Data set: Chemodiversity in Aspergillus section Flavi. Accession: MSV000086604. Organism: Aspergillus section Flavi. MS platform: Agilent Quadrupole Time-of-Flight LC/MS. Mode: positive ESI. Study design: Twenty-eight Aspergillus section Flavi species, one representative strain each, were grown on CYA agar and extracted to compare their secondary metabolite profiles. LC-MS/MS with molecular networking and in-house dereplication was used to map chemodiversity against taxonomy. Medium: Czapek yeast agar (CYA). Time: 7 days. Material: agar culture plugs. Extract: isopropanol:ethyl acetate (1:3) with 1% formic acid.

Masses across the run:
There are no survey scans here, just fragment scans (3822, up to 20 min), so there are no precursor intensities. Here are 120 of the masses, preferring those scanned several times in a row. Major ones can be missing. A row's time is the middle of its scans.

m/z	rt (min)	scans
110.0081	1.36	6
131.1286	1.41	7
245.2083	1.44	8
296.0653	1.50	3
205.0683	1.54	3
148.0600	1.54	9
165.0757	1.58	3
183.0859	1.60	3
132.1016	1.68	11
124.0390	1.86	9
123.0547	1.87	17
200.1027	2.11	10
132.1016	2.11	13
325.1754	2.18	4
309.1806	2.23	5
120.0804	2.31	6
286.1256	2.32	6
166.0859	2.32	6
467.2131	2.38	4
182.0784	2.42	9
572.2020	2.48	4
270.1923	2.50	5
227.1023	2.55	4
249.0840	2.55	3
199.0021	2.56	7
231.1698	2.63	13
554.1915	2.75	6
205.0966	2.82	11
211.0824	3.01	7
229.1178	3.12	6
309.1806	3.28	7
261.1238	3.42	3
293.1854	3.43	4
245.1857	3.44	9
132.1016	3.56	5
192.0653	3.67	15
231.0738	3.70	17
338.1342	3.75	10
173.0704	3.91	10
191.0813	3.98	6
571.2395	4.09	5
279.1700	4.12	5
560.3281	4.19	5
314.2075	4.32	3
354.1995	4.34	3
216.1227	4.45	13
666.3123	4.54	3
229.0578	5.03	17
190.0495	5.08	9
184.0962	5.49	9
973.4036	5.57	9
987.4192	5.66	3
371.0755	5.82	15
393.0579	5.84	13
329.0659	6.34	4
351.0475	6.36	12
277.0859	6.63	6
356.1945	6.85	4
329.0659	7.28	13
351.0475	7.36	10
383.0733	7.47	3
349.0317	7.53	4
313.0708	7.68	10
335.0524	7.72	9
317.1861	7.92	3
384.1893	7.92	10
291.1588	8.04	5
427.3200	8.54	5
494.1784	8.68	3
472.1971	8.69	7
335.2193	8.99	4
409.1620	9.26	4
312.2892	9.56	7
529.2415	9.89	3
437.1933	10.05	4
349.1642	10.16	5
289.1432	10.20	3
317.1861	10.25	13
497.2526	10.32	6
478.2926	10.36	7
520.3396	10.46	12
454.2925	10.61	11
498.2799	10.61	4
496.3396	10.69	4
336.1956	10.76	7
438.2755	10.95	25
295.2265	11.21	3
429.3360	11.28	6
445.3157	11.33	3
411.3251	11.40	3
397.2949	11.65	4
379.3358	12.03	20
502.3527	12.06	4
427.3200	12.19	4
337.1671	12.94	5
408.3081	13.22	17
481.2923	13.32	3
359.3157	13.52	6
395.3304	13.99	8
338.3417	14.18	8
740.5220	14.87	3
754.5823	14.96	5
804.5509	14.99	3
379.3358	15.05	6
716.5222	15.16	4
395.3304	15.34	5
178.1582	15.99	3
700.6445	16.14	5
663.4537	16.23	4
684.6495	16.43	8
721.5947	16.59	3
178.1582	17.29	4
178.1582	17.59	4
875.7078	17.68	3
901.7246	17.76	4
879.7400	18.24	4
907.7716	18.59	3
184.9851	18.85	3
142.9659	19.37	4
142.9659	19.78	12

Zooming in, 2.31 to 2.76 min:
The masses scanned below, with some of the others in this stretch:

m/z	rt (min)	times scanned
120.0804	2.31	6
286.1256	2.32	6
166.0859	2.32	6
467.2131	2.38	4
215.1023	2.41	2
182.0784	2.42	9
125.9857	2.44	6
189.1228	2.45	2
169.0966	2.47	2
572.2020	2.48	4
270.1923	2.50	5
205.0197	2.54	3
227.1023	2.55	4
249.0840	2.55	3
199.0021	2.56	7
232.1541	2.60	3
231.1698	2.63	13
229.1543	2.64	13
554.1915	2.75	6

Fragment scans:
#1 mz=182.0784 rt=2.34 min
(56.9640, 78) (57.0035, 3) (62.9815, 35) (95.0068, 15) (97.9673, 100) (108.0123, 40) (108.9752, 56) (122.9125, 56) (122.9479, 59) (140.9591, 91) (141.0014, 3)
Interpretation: Best ion formula, uncertain: C7H13NNaO3+. A better scan would help confirm this. Some main peaks are unassigned, so the spectrum may be mixed.

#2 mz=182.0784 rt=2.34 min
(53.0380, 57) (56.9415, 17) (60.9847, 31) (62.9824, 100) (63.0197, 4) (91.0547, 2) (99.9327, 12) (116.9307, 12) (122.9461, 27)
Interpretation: Best ion formula, uncertain: C7H13NNaO3+. A better scan would help confirm this. Some main peaks are unassigned, so the spectrum may be mixed.

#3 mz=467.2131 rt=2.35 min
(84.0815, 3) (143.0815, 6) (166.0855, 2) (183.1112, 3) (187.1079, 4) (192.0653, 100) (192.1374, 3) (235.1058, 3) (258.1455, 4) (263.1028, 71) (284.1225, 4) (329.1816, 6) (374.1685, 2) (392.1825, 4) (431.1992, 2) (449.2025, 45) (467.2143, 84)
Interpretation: [M+H]+ of C21H30N4O8; probably Ustiloxin F, CCC1(C)Oc2cc(ccc2O)C(O)C(NC)C(=O)NC(C)C(=O)NC1C(=O)NCC(=O)O or a near isomer. Class: Carboxylic acids and derivatives.
Peaks:
143.0815 C6H11N2O2+
192.0653 C10H10NO3+
263.1028 C13H15N2O4+
329.1816 C14H25N4O5+
449.2025 C21H29N4O7+
467.2143 C21H31N4O8+ precursor

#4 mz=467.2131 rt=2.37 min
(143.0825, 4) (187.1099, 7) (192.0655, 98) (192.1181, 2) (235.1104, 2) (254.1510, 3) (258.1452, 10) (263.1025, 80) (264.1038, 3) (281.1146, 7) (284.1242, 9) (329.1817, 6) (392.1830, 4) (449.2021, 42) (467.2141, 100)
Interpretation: [M+H]+ of C21H30N4O8; probably Ustiloxin F, CCC1(C)Oc2cc(ccc2O)C(O)C(NC)C(=O)NC(C)C(=O)NC1C(=O)NCC(=O)O or a near isomer. Class: Carboxylic acids and derivatives.
Peaks:
192.0655 C10H10NO3+
258.1452 C11H20N3O4+
263.1025 C13H15N2O4+
284.1242 C12H18N3O5+
329.1817 C14H25N4O5+
449.2021 C21H29N4O7+
467.2141 C21H31N4O8+ precursor

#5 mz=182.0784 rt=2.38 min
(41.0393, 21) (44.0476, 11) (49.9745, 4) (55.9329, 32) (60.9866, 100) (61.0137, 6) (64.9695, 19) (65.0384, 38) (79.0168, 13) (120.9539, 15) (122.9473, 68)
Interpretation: Best ion formula, uncertain: C7H13NNaO3+. A better scan would help confirm this. Some main peaks are unassigned, so the spectrum may be mixed.

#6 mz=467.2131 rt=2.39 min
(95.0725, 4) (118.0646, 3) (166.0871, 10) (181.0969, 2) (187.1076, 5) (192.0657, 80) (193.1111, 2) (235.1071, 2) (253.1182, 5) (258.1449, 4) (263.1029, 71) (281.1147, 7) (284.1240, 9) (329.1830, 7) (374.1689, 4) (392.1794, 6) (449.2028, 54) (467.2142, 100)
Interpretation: [M+H]+ of C21H30N4O8; probably Ustiloxin F, CCC1(C)Oc2cc(ccc2O)C(O)C(NC)C(=O)NC(C)C(=O)NC1C(=O)NCC(=O)O or a near isomer.
Peaks:
187.1076 C8H15N2O3+
192.0657 C10H10NO3+
253.1182 C12H17N2O4+
258.1449 C11H20N3O4+
263.1029 C13H15N2O4+
284.1240 C12H18N3O5+
374.1689 C19H24N3O5+
392.1794 C19H26N3O6+
449.2028 C21H29N4O7+
467.2142 C21H31N4O8+ precursor

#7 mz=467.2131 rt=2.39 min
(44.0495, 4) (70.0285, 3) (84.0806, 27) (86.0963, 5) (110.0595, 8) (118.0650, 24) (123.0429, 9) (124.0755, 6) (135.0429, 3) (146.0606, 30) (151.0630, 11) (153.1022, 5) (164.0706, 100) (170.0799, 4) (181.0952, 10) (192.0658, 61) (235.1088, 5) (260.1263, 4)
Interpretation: Likely formula C21H30N4O8 ([M+H]+, ion C21H31N4O8+).
Structure candidates for C21H30N4O8 [M+H]+, most likely first:
Ustiloxin F, CCC1(C)Oc2cc(ccc2O)C(O)C(NC)C(=O)NC(C)C(=O)NC1C(=O)NCC(=O)O 0.47
other 0.53
Peaks:
44.0495 C2H6N+
84.0806 C5H10N+
86.0963 C5H12N+
110.0595 C6H8NO+
118.0650 C8H8N+
124.0755 C7H10NO+
146.0606 C9H8NO+
151.0630 C8H9NO2+•
153.1022 C8H13N2O+
164.0706 C9H10NO2+
192.0658 C10H10NO3+

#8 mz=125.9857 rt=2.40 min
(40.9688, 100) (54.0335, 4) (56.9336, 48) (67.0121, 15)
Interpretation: Likely inorganic or metal-containing ion. A better scan would help confirm this.

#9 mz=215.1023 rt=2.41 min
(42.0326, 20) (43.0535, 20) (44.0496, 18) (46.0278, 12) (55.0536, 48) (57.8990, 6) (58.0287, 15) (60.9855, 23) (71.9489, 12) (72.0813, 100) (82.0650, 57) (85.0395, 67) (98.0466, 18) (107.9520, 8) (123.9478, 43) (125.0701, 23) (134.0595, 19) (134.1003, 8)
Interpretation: The ion is C9H15N2O4+.
Peaks:
43.0535 C3H7+
44.0496 C2H6N+
46.0278 CH4NO+
55.0536 C4H7+
58.0287 C2H4NO+
72.0813 C4H10N+
82.0650 C5H8N+
85.0395 C3H5N2O+
125.0701 C6H9N2O+
134.0595 C8H8NO+

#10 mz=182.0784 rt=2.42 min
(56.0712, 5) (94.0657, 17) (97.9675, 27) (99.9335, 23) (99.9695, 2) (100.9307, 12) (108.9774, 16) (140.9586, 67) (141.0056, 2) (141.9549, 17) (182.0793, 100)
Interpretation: Best ion formula, uncertain: C7H13NNaO3+. A better scan would help confirm this. Some main peaks are unassigned, so the spectrum may be mixed.

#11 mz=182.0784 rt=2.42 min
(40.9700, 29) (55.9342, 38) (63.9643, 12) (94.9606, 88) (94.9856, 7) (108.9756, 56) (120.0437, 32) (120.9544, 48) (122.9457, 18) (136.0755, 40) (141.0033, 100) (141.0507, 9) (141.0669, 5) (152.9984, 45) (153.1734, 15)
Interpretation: Best ion formula, uncertain: C7H13NNaO3+. A better scan would help confirm this. Some main peaks are unassigned, so the spectrum may be mixed.

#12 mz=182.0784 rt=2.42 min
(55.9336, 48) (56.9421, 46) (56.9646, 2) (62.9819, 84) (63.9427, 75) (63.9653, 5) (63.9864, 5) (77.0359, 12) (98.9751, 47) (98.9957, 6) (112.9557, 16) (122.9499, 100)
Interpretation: Best ion formula, uncertain: C7H13NNaO3+. A better scan would help confirm this. Some main peaks are unassigned, so the spectrum may be mixed.

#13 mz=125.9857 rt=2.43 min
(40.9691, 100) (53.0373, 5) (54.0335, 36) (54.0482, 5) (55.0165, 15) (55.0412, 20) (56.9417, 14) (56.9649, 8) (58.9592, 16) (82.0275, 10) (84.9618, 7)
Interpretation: Likely inorganic or metal-containing ion.

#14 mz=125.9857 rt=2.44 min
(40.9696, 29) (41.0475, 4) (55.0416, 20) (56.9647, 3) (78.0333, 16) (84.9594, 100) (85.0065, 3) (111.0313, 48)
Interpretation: Likely inorganic or metal-containing ion.

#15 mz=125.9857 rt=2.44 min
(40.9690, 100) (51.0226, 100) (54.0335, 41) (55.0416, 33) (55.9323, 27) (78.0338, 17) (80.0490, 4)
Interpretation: Likely inorganic or metal-containing ion. A better scan would help confirm this.

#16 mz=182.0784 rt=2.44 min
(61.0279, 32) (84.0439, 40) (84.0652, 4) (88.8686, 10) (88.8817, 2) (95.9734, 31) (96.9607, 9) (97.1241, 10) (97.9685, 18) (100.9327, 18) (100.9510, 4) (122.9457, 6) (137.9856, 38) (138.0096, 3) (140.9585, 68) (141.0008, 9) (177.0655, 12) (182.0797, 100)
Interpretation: Best ion formula, uncertain: C7H13NNaO3+. A better scan would help confirm this. Some main peaks are unassigned, so the spectrum may be mixed.

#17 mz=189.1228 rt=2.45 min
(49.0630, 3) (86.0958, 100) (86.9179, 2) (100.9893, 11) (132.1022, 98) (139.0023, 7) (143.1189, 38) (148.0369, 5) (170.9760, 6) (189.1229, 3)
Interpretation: Likely formula C8H16N2O3 ([M+H]+, ion C8H17N2O3+). A better scan would help confirm this.
Structure candidates for C8H16N2O3 [M+H]+, most likely first:
CCCNC(C)C(=O)NCC(=O)O (in silico) 0.10
Gly-Leu, CC(C)CC(NC(=O)CN)C(=O)O 0.03
other 0.87
Peaks:
86.0958 C5H12N+
132.1022 C6H14NO2+
189.1229 C8H17N2O3+ precursor

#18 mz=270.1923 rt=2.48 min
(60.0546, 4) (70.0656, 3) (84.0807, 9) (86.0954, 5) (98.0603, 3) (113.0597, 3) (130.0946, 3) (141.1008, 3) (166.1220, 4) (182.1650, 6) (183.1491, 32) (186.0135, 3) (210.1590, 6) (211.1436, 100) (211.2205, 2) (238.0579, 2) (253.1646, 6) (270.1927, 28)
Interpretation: Likely formula C12H23N5O2 ([M+H]+, ion C12H24N5O2+). Class: Carboxylic acids and derivatives.
Structure candidates for C12H23N5O2 [M+H]+, most likely first:
cyclo(L-Leu-Arg), CC(C)CC1NC(=O)C(CCCNC(=N)N)NC1=O 0.44
CCC(C)C1NC(=O)C(CCCNC(=N)N)NC1=O (in silico) 0.07
other 0.49
Peaks:
84.0807 C5H10N+
86.0954 C5H12N+
182.1650 C10H20N3+
183.1491 C10H19N2O+
210.1590 C11H20N3O+
211.1436 C11H19N2O2+
253.1646 C12H21N4O2+
270.1927 C12H24N5O2+ precursor

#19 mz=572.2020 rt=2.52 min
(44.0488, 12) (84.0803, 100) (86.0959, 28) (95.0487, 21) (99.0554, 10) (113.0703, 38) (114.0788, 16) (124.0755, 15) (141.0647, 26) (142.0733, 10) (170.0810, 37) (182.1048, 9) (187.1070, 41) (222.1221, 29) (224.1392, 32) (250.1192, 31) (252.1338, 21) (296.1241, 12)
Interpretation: Small ions: 170.0810 C8H12NO3+, 124.0755 C7H10NO+, 113.0703 C5H9N2O+, 99.0554 C4H7N2O+, 86.0959 C5H12N+, 84.0803 C5H10N+, 44.0488 C2H6N+. Commonly read as 86.0959 (leucine or isoleucine immonium), 84.0803 (lysine or pipecolate immonium), though other structures fit. Formula: undetermined. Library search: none.

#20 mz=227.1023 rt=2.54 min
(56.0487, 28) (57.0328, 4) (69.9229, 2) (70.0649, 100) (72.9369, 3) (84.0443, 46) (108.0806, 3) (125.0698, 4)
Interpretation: Likely formula C10H14N2O4 ([M+H]+, ion C10H15N2O4+). Class: Carboxylic acids and derivatives.
Structure candidates for C10H14N2O4 [M+H]+, most likely first:
Cyclo(Pro-Glu), O=C(O)CCC1NC(=O)C2CCCN2C1=O 0.42
other 0.58
Peaks:
56.0487 C3H6N+
57.0328 C3H5O+
70.0649 C4H8N+
84.0443 C4H6NO+
125.0698 C6H9N2O+

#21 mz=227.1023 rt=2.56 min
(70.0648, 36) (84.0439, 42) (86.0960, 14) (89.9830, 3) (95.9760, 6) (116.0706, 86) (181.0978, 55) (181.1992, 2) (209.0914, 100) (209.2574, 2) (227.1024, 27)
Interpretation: Neutral formula C10H14N2O4 ([M+H]+); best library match PyroGlu-Pro, SMILES O=C1CCC(C(=O)N2CCCC2C(=O)O)N1. Compound class: Organic acids and derivatives / Carboxylic acids and derivatives.
Peaks:
70.0648 C4H8N+ pyrrolinium (proline/pyrrolidine immonium)
84.0439 C4H6NO+
86.0960 C5H12N+
116.0706 C5H10NO2+
181.0978 C9H13N2O2+
209.0914 C10H13N2O3+
227.1024 C10H15N2O4+ precursor

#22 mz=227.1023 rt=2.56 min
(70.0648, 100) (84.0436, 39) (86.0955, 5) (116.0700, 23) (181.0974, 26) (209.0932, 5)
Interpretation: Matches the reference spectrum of PyroGlu-Pro. Formula C10H14N2O4, ion [M+H]+, structure O=C1CCC(C(=O)N2CCCC2C(=O)O)N1. Compound class: Organic acids and derivatives > Carboxylic acids and derivatives.
Peaks:
70.0648 C4H8N+ pyrrolinium (proline/pyrrolidine immonium)
84.0436 C4H6NO+
86.0955 C5H12N+
116.0700 C5H10NO2+
181.0974 C9H13N2O2+

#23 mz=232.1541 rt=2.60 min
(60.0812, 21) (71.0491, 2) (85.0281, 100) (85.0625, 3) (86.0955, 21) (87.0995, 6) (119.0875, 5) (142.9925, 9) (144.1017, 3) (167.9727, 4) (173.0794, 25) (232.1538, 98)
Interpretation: C11H22NO4, seen as [M]+: CAR 4:0. Compound class: acylcarnitine.
Peaks:
60.0812 C3H10N+
71.0491 C4H7O+
85.0281 C4H5O2+
144.1017 C7H14NO2+
232.1538 C11H22NO4+ precursor

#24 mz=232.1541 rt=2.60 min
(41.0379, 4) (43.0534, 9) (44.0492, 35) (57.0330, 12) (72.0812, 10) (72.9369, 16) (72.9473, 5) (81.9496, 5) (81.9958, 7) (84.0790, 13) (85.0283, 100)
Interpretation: The ion is C11H22NO4+. Class: Fatty Acyls.
Peaks:
43.0534 C3H7+
44.0492 C2H6N+
57.0330 C3H5O+
72.0812 C4H10N+
85.0283 C4H5O2+

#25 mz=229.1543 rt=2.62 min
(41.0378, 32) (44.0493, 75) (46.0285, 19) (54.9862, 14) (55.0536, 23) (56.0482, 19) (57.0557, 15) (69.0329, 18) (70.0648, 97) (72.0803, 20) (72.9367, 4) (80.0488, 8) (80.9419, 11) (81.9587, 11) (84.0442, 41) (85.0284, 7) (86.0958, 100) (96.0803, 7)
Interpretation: Likely formula C11H20N2O3 ([M+H]+, ion C11H21N2O3+). Class: Carboxylic acids and derivatives.
Structure candidates for C11H20N2O3 [M+H]+, most likely first:
Leucylproline, CC(C)CC(N)C(=O)N1CCCC1C(=O)O 0.07
H-Ile-Pro-OH, CCC(C)C(N)C(=O)N1CCCC1C(=O)O 0.05
Pro-ile, CCC(C)C(NC(=O)C1CCCN1)C(=O)O 0.03
other 0.85
Peaks:
41.0378 C3H5+
44.0493 C2H6N+
46.0285 CH4NO+
55.0536 C4H7+
69.0329 C4H5O+
70.0648 C4H8N+
72.0803 C4H10N+
80.0488 C5H6N+
84.0442 C4H6NO+
85.0284 C4H5O2+
86.0958 C5H12N+
96.0803 C6H10N+

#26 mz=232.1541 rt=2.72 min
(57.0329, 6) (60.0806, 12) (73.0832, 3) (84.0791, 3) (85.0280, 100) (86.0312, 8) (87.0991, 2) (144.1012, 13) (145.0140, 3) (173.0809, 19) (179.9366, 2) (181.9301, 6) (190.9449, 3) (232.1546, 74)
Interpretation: [M+H]+ of CAR 4:0, C11H21NO4; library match, given at the level the spectrum supports. Belongs to acylcarnitine.
Peaks:
60.0806 C3H10N+
85.0280 C4H5O2+
144.1012 C7H14NO2+
173.0809 C8H13O4+
232.1546 C11H22NO4+ precursor

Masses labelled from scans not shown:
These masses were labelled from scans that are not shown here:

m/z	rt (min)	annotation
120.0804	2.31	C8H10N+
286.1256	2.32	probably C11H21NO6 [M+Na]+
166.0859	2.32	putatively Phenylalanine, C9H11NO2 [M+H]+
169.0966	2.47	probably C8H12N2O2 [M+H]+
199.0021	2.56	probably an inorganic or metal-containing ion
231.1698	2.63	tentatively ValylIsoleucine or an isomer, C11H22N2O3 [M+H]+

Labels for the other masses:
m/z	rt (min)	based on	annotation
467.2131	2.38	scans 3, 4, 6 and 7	likely Ustiloxin F or an isomer, C21H30N4O8 [M+H]+
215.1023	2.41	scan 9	C9H15N2O4+
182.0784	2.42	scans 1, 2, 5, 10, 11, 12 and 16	tentatively C7H13NNaO3+ (the spectrum may be mixed)
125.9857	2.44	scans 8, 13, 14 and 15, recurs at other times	probably an inorganic or metal-containing ion (perhaps background, or a peak's tail)
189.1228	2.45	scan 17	probably C8H16N2O3 [M+H]+
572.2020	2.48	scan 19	unknown
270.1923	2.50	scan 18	probably C12H23N5O2 [M+H]+
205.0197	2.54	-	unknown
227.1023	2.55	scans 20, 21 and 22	putatively PyroGlu-Pro, C10H14N2O4 [M+H]+
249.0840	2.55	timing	probably [M+Na]+ of the molecule that gives 227.1023 (putatively PyroGlu-Pro)
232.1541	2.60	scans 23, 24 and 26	putatively CAR 4:0, C11H22NO4 [M]+
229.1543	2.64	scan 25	probably C11H20N2O3 [M+H]+
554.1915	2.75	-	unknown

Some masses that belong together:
- At 2.55 min, 2 masses probably come from one molecule, putatively PyroGlu-Pro (C10H14N2O4): 227.1023 [M+H]+ and 249.0840 [M+Na]+.